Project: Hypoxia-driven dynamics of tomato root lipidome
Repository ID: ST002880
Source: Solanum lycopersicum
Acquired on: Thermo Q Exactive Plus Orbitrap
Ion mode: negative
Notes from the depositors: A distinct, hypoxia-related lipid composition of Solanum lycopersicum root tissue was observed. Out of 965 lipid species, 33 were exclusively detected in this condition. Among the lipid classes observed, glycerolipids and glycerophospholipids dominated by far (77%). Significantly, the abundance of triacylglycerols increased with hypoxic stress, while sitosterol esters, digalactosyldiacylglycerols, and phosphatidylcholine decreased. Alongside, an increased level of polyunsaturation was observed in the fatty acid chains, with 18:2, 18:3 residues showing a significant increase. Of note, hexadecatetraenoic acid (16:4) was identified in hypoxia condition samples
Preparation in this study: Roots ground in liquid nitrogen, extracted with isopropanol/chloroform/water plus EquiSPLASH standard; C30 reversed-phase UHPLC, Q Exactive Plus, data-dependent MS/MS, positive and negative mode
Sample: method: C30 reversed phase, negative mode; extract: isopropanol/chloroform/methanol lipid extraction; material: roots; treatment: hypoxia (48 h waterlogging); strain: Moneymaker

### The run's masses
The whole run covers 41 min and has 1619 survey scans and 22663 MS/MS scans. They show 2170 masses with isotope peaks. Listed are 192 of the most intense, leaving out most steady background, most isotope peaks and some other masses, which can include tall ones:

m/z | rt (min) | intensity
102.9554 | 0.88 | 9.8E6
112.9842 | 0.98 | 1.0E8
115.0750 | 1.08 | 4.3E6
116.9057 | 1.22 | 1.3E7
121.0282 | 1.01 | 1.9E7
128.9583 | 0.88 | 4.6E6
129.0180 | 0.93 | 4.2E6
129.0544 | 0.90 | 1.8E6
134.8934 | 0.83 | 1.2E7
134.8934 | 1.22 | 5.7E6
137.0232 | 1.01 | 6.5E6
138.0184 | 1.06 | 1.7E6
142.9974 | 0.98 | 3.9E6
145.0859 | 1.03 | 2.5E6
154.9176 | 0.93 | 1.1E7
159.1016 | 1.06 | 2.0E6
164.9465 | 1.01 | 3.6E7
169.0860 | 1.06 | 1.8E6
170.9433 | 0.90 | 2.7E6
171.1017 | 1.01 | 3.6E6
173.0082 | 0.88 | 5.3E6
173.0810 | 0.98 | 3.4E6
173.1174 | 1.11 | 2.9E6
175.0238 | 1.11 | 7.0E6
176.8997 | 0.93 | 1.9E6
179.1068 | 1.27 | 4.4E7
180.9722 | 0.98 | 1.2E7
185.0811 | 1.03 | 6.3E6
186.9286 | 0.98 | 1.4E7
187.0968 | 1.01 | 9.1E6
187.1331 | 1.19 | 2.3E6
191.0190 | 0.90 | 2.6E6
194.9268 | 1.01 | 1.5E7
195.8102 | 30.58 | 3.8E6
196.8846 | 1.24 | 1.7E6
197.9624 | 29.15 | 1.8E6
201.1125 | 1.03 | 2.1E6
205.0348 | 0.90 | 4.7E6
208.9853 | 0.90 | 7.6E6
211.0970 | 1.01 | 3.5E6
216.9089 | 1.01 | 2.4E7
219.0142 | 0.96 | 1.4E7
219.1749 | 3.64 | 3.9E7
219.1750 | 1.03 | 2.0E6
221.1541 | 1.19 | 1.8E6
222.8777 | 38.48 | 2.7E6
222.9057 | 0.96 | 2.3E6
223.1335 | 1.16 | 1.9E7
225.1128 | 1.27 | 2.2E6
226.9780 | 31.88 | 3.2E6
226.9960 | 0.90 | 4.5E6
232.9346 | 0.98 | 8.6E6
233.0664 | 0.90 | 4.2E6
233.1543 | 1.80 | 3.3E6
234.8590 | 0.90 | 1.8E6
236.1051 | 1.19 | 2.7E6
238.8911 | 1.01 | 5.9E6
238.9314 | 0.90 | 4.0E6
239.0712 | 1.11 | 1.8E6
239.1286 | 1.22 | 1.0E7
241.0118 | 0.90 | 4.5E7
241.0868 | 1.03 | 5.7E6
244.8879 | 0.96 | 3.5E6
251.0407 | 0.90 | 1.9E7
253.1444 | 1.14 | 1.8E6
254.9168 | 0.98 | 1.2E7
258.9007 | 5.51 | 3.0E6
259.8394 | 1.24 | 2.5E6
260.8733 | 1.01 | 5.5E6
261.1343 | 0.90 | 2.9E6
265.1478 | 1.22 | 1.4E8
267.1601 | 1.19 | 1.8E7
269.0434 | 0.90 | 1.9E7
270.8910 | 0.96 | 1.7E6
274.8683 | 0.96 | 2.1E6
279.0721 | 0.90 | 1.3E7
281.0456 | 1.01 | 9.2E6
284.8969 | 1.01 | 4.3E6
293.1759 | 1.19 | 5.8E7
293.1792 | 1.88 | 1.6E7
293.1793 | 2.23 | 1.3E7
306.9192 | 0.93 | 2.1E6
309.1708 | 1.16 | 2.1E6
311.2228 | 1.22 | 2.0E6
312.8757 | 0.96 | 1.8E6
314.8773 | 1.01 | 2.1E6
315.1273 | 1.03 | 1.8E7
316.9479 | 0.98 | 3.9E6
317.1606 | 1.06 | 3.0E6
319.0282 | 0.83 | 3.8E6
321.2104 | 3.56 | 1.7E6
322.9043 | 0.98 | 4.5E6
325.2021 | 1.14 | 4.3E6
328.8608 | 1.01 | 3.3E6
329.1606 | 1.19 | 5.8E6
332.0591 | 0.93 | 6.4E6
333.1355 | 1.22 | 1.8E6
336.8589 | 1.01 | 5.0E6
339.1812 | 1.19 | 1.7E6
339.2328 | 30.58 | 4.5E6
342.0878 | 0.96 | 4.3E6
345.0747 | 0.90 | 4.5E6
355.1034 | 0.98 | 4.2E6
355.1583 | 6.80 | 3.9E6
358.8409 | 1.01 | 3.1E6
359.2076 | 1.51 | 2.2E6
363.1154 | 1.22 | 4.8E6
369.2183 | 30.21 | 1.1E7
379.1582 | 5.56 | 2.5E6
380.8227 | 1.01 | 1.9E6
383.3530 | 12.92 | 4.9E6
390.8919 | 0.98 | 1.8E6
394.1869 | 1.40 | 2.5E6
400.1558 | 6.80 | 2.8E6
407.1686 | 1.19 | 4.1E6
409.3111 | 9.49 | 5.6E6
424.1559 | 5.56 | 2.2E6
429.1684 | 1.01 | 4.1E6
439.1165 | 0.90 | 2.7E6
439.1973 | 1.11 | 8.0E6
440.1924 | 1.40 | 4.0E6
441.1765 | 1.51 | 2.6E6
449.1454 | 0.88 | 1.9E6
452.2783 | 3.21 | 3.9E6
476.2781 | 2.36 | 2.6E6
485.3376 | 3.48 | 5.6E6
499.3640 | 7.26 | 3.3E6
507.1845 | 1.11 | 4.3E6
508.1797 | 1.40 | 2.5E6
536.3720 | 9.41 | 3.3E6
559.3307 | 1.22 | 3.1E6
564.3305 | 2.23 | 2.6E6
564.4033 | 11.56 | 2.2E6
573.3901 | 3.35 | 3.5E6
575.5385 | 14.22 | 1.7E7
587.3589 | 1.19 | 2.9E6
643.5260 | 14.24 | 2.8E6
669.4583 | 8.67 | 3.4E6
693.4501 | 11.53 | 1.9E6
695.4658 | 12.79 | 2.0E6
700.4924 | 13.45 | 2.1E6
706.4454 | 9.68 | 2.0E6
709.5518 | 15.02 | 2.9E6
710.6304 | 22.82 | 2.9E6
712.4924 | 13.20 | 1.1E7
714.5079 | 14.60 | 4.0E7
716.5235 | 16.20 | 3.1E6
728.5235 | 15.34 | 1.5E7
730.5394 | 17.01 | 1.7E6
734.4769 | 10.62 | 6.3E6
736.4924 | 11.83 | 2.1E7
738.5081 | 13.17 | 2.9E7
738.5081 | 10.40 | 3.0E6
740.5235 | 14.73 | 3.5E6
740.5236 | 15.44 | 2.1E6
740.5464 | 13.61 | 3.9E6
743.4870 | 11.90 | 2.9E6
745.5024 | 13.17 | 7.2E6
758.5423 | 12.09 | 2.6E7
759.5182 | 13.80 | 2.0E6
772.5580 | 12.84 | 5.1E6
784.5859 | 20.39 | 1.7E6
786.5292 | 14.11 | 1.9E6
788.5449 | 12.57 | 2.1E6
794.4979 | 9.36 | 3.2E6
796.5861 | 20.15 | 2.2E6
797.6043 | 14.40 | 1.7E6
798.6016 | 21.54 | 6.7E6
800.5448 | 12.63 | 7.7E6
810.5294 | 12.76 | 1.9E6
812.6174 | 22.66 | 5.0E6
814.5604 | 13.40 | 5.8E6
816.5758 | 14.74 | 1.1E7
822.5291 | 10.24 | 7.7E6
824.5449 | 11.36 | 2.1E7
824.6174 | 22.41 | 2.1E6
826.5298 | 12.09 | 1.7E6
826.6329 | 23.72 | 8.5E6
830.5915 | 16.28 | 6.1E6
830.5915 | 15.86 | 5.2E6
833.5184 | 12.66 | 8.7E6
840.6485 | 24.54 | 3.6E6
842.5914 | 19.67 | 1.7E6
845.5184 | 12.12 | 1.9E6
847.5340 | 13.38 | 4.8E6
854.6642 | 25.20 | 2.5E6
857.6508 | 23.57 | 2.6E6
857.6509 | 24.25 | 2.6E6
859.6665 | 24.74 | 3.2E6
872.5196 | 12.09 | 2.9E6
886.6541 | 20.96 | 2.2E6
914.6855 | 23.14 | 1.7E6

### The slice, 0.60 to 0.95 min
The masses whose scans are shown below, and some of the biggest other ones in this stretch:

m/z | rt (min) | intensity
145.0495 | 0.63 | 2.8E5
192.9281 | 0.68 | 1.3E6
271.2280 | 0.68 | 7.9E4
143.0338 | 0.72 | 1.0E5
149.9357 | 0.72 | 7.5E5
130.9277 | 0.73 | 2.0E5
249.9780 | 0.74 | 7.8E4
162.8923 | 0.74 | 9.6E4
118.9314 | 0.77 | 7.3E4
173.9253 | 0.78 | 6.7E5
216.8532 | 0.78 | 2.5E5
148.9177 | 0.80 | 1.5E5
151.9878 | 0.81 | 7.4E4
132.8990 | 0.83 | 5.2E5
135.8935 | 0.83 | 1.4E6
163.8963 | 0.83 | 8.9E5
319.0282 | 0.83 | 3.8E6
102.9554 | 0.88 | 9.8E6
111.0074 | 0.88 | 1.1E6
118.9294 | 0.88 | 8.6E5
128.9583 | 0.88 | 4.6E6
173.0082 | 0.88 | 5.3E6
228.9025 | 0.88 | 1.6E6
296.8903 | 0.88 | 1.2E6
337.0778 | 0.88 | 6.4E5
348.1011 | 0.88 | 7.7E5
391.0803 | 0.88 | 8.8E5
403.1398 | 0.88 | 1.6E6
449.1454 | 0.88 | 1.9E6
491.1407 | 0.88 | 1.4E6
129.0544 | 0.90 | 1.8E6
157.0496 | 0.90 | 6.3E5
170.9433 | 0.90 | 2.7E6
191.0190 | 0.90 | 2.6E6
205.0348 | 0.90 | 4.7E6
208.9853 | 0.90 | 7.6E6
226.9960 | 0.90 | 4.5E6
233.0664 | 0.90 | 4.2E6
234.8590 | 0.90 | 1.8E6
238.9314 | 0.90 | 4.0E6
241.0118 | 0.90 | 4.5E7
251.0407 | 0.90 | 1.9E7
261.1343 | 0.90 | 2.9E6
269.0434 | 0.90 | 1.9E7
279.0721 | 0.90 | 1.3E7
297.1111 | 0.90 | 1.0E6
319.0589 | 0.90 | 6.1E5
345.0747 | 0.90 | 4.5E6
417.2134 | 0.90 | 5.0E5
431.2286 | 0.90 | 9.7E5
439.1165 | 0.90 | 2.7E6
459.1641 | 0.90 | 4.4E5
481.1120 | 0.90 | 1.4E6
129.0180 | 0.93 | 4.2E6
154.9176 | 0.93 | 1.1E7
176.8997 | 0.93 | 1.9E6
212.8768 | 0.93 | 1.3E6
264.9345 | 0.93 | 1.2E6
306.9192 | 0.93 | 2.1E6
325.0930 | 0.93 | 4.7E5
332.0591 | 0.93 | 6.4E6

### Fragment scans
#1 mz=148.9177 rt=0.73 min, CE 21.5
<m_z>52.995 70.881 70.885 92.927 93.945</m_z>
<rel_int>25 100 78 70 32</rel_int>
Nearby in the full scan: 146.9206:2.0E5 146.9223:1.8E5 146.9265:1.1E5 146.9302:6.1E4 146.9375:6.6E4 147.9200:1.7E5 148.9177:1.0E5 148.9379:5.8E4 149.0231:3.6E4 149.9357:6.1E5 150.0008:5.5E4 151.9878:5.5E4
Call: Reads as inorganic or metal-containing ion. Confidence 0.80.

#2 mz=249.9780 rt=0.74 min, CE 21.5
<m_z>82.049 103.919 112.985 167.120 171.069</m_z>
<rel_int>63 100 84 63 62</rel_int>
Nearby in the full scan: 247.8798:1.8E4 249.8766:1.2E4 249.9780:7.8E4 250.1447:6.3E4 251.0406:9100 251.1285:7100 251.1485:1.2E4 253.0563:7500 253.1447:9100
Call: Reads as inorganic or metal-containing ion. A better scan would help confirm this. Confidence 0.78.

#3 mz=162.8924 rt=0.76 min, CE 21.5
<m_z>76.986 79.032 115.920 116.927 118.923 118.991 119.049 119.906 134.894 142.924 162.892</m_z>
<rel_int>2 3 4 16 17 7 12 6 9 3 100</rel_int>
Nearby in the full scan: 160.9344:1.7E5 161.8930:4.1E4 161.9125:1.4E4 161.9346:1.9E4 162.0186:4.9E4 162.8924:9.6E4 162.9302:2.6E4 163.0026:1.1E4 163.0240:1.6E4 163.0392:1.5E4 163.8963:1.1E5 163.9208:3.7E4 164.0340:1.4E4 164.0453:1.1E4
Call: Reads as inorganic or metal-containing ion. Confidence 0.80.

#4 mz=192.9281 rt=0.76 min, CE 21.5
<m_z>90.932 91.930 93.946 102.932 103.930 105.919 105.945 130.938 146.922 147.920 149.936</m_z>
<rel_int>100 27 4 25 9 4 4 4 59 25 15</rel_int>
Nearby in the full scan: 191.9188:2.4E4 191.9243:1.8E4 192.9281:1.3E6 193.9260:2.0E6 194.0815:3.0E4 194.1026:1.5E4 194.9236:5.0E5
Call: Reads as inorganic or metal-containing ion. Confidence 0.80.

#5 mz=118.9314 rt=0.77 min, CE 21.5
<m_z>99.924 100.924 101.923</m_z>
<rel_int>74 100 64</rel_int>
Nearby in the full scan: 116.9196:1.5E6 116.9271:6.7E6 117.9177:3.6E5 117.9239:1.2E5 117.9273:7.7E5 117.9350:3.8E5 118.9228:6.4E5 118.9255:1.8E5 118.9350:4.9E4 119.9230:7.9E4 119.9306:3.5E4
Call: Reads as inorganic or metal-containing ion. Confidence 0.80. The spectrum may be mixed.

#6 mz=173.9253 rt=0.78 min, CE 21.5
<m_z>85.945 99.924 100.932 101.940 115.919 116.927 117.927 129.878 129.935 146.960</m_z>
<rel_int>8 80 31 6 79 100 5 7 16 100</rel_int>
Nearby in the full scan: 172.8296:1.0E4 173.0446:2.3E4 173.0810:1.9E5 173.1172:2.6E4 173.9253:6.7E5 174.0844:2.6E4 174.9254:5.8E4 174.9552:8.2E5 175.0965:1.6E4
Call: Reads as inorganic or metal-containing ion. Confidence 0.80.

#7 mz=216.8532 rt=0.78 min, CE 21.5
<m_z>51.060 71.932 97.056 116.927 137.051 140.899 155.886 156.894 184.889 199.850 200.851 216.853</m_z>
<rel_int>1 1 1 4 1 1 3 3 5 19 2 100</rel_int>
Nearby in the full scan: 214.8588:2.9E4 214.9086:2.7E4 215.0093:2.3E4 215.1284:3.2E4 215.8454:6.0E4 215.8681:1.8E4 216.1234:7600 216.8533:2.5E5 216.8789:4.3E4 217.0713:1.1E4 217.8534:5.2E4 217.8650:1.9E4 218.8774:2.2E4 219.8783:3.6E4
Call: Reads as inorganic or metal-containing ion. Confidence 0.80.

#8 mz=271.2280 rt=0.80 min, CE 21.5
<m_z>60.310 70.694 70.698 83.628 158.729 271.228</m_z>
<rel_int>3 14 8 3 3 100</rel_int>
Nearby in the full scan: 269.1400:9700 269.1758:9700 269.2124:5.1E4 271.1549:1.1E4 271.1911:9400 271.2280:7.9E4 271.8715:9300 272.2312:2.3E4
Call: Ion formula probably C16H31O3-. A better scan would help confirm this.

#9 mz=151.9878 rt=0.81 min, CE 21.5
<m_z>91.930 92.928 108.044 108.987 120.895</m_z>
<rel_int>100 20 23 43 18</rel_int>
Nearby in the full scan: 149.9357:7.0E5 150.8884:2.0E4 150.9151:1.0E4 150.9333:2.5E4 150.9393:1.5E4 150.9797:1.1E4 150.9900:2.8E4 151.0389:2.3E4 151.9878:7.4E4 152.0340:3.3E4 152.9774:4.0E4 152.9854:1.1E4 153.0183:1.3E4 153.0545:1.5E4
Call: Reads as inorganic or metal-containing ion. Confidence 0.80.

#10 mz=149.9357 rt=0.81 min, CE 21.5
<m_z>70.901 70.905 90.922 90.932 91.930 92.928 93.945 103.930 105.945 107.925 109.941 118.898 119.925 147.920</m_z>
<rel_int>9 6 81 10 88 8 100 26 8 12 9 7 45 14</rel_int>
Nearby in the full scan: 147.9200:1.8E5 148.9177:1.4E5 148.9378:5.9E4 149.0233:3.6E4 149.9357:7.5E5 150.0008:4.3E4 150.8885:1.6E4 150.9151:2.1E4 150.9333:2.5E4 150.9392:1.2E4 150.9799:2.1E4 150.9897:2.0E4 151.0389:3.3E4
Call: Reads as inorganic or metal-containing ion. Confidence 0.80.

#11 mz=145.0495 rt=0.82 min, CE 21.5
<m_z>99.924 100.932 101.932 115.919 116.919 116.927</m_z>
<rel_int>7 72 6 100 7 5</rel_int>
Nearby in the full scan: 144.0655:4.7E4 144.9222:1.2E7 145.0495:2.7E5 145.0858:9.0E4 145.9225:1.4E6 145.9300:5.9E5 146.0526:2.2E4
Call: Reads as inorganic or metal-containing ion. Confidence 0.80. The spectrum may be mixed.

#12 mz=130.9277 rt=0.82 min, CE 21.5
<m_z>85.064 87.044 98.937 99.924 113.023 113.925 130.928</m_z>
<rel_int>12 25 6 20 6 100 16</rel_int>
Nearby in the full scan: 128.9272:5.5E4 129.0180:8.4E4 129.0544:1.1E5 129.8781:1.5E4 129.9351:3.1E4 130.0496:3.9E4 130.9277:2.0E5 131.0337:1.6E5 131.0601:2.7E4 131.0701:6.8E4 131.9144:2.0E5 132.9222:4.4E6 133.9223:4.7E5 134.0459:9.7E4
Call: Reads as inorganic or metal-containing ion. Confidence 0.80. The spectrum may be mixed.

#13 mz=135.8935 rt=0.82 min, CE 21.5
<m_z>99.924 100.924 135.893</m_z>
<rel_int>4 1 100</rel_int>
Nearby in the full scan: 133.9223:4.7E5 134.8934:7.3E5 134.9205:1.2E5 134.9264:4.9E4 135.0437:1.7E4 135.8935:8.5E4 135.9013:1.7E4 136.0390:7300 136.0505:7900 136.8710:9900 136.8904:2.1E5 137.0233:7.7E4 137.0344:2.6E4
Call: Reads as inorganic or metal-containing ion. A better scan would help confirm this. Confidence 0.78.

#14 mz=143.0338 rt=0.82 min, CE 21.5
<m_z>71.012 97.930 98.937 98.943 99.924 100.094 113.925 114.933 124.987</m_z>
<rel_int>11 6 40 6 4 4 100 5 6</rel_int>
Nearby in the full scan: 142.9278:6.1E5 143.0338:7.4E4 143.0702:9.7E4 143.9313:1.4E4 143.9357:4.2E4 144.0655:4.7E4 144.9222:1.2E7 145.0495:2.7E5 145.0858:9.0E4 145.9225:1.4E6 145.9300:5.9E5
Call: Reads as inorganic or metal-containing ion. Confidence 0.80. The spectrum may be mixed.

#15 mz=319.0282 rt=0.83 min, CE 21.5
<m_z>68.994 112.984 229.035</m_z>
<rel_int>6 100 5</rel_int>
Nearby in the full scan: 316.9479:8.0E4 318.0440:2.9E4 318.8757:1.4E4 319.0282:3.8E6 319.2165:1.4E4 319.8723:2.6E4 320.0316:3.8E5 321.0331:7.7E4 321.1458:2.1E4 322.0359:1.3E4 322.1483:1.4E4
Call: Ion formula probably C9H12NaO11-. Another ion of the same compound would help confirm this.

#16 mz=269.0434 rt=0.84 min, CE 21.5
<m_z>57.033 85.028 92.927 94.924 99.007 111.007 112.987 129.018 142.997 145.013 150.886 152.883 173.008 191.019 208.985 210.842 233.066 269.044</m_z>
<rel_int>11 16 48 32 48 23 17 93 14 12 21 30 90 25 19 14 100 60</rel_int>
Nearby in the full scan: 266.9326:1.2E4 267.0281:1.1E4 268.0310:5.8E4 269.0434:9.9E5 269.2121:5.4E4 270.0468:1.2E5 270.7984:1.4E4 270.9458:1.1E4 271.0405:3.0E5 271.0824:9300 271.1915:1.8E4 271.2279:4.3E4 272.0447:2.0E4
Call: Ion formula probably C9H14ClO7-.

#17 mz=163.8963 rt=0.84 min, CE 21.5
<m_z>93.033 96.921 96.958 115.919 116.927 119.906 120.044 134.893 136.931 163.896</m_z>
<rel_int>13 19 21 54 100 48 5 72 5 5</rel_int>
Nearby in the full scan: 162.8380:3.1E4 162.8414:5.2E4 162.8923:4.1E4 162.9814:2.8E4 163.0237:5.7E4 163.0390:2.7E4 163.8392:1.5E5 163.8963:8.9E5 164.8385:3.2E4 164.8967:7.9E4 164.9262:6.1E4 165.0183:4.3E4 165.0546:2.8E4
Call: Reads as inorganic or metal-containing ion. Confidence 0.80.

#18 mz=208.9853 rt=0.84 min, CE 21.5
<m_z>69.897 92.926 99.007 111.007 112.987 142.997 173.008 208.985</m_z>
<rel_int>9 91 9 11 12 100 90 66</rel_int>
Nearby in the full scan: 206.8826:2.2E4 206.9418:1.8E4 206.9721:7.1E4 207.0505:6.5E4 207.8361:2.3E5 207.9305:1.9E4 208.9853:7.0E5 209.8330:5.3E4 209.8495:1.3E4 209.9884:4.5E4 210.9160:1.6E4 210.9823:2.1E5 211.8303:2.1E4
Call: Appears at about the same time as scan 16, whose fragments include this mass, so it may be a piece formed before the scan. Going by this scan only: Precursor loses HCl to 173.008, H3PO4 to 111.007.

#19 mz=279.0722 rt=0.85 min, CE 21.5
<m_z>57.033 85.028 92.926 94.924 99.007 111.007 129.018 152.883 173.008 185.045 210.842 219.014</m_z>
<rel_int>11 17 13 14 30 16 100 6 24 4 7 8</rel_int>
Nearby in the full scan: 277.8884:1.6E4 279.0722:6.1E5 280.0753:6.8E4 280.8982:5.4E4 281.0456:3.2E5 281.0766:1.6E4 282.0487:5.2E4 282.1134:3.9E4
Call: Appears at about the same time as scan 16, and together they fit one molecule, C9H14O7, as [M+Cl]- there and [M+HCOO]- here. So this ion is probably C10H15O9-.

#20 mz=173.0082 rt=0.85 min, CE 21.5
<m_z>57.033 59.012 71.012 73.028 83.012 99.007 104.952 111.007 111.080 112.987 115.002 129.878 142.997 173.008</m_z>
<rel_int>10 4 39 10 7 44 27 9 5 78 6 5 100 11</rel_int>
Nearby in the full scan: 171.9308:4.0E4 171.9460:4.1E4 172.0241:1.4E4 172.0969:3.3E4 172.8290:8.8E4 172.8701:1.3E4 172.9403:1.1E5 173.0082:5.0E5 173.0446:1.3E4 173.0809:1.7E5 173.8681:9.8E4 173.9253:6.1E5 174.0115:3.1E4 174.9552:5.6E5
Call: Elutes with scan 16, which has this ion among its fragments, so it may be a piece broken off in the ion source. From this scan alone: Precursor loses CH2O to 142.997, C2H4O2 to 112.987, C2H2O3 to 99.007.

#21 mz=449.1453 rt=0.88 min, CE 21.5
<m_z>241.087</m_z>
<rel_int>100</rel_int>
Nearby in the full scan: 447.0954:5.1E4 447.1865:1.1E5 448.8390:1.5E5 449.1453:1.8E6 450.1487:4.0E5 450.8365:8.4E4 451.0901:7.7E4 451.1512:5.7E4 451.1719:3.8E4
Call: Ion formula probably C22H25O10-. Another ion of the same compound would help confirm this. Confidence 0.79.
Annotated peaks: 241.087 C15H13O3-

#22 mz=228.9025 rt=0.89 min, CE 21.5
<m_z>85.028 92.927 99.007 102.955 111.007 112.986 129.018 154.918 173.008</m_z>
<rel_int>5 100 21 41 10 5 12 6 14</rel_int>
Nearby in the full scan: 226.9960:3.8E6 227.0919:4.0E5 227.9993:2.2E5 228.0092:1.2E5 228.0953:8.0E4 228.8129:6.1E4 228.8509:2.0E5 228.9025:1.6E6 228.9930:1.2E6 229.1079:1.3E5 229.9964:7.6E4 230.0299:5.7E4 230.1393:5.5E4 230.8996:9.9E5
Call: Reads as inorganic or metal-containing ion. Confidence 0.80.

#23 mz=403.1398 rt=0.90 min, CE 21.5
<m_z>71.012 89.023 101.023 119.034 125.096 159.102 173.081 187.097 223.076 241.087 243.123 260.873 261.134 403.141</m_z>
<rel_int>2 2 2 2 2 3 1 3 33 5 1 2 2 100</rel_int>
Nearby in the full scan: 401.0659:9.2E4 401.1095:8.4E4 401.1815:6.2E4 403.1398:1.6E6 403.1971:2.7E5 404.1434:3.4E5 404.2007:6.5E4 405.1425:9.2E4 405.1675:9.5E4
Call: Elutes with scan 21, and together they fit one molecule, C21H24O8, as [M+HCOO]- there and [M-H]- here. The ion is then C21H23O8-.
Annotated peaks: 187.097 C9H15O4-; 223.076 C15H11O2-; 241.087 C15H13O3-; 403.141 C21H23O8- precursor

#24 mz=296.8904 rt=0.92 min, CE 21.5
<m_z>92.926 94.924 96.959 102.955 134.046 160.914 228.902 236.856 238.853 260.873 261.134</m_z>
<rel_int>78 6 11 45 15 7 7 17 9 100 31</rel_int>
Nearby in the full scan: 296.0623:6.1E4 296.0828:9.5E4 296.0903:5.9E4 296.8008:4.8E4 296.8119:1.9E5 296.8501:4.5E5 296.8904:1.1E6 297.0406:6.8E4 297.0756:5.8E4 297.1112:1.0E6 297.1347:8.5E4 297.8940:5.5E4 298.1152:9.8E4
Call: Reads as inorganic or metal-containing ion. Confidence 0.65. The spectrum may be mixed.

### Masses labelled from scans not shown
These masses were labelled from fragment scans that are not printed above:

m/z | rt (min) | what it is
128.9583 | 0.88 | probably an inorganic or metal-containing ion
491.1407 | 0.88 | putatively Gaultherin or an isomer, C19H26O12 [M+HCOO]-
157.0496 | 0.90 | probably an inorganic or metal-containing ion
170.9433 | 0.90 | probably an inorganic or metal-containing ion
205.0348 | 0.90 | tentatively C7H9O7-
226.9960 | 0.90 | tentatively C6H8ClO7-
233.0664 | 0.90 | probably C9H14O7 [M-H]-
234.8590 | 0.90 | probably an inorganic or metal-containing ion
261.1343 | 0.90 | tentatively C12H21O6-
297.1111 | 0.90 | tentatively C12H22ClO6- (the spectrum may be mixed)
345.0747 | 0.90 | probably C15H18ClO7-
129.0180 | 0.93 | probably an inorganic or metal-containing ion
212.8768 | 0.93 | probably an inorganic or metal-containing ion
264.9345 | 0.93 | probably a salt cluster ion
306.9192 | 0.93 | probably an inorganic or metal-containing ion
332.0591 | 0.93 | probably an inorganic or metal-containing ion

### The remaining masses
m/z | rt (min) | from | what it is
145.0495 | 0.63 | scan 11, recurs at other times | probably an inorganic or metal-containing ion (perhaps background, or a peak's tail)
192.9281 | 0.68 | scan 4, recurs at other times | probably an inorganic or metal-containing ion (perhaps background, or a peak's tail)
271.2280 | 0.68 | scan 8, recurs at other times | tentatively C16H31O3- (perhaps background, or a peak's tail)
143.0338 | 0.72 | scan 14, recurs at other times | probably an inorganic or metal-containing ion (perhaps background, or a peak's tail)
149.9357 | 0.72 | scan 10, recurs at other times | probably an inorganic or metal-containing ion (perhaps background, or a peak's tail)
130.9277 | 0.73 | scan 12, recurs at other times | probably an inorganic or metal-containing ion (perhaps background, or a peak's tail)
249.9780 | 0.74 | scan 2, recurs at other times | probably an inorganic or metal-containing ion (perhaps background, or a peak's tail)
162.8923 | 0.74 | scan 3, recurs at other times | probably an inorganic or metal-containing ion (perhaps background, or a peak's tail)
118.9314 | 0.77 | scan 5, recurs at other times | probably an inorganic or metal-containing ion (perhaps background, or a peak's tail)
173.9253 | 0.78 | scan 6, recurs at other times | probably an inorganic or metal-containing ion (perhaps background, or a peak's tail)
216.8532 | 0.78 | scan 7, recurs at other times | probably an inorganic or metal-containing ion (perhaps background, or a peak's tail)
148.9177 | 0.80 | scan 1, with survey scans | probably an isotope peak of 146.9222
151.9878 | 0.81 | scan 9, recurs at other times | probably an inorganic or metal-containing ion (perhaps background, or a peak's tail)
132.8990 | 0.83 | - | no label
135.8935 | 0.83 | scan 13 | probably an inorganic or metal-containing ion
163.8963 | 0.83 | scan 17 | probably an inorganic or metal-containing ion
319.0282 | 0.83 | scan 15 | tentatively C9H12NaO11-
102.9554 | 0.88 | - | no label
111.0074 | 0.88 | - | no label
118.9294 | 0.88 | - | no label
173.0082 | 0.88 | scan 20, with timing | probably [M-H-H2O]- of the molecule that gives 226.9960 (tentatively C6H8O7)
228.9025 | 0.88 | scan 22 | probably an inorganic or metal-containing ion
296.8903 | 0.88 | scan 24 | probably an inorganic or metal-containing ion
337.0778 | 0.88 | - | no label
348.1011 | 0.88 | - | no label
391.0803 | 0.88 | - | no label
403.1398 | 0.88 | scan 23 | probably C21H24O8 [M-H]-
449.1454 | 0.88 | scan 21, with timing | probably [M+HCOO]- of the molecule that gives 403.1398 (C21H24O8)
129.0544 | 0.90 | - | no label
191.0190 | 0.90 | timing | probably [M-H]- of the molecule that gives 226.9960 (tentatively C6H8O7)
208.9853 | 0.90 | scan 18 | no label
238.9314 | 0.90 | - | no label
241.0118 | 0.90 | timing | probably [M+Cl]- of the molecule that gives 205.0348 (tentatively C7H10O7)
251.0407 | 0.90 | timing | probably [M+HCOO]- of the molecule that gives 205.0348 (tentatively C7H10O7)
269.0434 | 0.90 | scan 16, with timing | probably [M+Cl]- of the molecule that gives 233.0664 (C9H14O7)
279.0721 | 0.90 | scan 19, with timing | probably [M+HCOO]- of the molecule that gives 233.0664 (C9H14O7)
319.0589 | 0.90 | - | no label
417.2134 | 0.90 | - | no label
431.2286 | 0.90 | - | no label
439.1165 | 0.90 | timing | probably [M+Cl]- of the molecule that gives 403.1398 (C21H24O8)
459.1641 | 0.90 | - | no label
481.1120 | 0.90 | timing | probably [M+Cl]- of the molecule that gives 491.1407 (putatively Gaultherin or an isomer)
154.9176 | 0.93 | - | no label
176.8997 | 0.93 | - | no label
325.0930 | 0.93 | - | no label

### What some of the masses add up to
- At 0.88 min, 2 masses probably come from one molecule, putatively Gaultherin or an isomer (C19H26O12): 491.1407 [M+HCOO]- and 481.1120 [M+Cl]-.
- At 0.88 min, 3 masses probably come from one molecule, C21H24O8: 403.1398 [M-H]-, 449.1454 [M+HCOO]- and 439.1165 [M+Cl]-.
- At 0.90 min, 3 masses probably come from one molecule, C9H14O7: 233.0664 [M-H]-, 279.0721 [M+HCOO]- and 269.0434 [M+Cl]-.
- At 0.90 min, 3 masses probably come from one molecule, C7H10O7: 205.0348 [M-H]-, 251.0407 [M+HCOO]- and 241.0118 [M+Cl]-.
- At 0.90 min, 3 masses probably come from one molecule, C6H8O7: 226.9960 [M+Cl]-, 191.0190 [M-H]- and 173.0082 [M-H-H2O]-.